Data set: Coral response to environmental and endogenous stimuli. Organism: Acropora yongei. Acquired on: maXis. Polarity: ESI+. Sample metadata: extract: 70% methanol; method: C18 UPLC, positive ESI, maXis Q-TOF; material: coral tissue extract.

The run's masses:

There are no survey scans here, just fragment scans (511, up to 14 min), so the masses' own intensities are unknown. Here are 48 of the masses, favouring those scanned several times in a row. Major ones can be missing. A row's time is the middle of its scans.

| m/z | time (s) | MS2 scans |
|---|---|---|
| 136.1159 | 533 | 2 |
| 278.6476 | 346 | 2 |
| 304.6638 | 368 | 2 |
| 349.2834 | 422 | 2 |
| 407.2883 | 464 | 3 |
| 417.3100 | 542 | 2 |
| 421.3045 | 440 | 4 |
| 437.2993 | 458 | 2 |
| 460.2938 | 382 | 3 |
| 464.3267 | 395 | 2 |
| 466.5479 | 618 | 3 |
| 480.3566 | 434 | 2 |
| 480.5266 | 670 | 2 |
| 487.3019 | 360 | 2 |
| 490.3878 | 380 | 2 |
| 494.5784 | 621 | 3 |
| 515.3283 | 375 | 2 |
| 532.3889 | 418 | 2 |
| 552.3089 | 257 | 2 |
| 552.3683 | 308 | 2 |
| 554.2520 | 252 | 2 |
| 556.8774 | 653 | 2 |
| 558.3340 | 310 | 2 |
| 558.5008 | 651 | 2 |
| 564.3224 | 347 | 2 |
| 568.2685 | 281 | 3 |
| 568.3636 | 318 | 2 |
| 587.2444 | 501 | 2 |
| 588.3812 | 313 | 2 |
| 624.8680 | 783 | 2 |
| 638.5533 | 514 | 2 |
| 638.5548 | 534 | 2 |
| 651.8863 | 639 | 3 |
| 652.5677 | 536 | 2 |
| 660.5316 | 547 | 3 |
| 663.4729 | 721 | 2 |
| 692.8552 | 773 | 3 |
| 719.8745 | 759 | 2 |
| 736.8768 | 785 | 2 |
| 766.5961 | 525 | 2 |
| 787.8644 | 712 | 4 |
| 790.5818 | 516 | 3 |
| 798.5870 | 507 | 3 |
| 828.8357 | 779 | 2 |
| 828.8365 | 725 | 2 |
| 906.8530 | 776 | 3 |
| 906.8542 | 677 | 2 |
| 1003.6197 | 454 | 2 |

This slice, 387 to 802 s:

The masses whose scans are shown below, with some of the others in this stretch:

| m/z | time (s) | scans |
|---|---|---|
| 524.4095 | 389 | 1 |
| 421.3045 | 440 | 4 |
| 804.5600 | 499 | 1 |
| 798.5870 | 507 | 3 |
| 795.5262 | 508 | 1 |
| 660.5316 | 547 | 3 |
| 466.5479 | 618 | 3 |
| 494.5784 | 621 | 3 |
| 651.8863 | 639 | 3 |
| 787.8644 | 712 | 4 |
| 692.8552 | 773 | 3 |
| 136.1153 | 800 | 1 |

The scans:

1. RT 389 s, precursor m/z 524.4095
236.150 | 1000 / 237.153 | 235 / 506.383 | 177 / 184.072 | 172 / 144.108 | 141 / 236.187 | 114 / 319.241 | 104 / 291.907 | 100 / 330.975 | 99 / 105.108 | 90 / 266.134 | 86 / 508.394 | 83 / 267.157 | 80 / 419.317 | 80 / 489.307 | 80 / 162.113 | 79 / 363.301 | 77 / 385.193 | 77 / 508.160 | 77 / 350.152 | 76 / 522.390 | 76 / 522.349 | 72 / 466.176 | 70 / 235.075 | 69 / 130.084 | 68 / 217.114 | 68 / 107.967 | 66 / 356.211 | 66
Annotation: Best ion formula, uncertain: C27H59NO6P+.

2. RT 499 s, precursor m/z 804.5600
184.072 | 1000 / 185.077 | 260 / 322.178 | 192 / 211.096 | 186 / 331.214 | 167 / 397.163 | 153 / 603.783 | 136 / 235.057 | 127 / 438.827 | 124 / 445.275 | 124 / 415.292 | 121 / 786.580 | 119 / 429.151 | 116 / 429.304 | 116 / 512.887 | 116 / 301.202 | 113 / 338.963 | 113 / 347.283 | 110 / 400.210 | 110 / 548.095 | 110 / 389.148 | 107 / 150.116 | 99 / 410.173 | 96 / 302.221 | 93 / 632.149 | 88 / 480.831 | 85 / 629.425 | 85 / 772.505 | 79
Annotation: Best ion formula, uncertain: C46H79NO8P+. (p = 0.67).
Peaks: 184.072 = C5H15NO4P+; 211.096 = C11H15O4+; 301.202 = C16H29O5+; 629.425 = C34H62O8P+

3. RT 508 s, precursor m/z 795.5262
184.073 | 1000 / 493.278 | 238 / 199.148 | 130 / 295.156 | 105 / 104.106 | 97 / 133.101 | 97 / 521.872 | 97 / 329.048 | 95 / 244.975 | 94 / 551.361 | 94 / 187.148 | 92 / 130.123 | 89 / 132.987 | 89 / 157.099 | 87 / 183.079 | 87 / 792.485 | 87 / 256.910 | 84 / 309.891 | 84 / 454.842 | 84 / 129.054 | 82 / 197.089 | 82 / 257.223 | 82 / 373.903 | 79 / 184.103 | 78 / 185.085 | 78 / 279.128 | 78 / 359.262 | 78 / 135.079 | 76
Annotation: Best ion formula, uncertain: C43H76N2O9P+. (p = 0.58).
Peaks: 104.106 = C5H14NO+; 129.054 = C6H9O3+; 130.123 = C7H16NO+; 132.987 = C2HN2O5+; 133.101 = C10H13+; 135.079 = C9H11O+; 157.099 = C7H13N2O2+; 184.073 = C5H15NO4P+; 187.148 = C14H19+; 199.148 = C15H19+; 257.223 = C14H29N2O2+

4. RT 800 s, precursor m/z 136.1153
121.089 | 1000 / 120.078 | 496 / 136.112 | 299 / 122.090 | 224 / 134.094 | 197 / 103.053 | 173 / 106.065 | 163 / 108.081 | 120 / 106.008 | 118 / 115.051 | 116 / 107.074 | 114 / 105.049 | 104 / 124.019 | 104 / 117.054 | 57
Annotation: The ion is C9H14N+.

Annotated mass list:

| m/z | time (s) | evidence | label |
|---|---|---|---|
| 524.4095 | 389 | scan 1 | tentatively C27H59NO6P+ |
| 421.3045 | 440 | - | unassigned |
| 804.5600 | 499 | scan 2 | tentatively C46H79NO8P+ |
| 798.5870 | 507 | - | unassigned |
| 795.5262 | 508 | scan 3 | tentatively C43H76N2O9P+ |
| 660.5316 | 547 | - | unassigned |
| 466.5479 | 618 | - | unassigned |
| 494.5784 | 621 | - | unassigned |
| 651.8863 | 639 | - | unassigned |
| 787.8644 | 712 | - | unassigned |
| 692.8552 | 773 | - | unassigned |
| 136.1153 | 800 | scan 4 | probably C9H14N+ |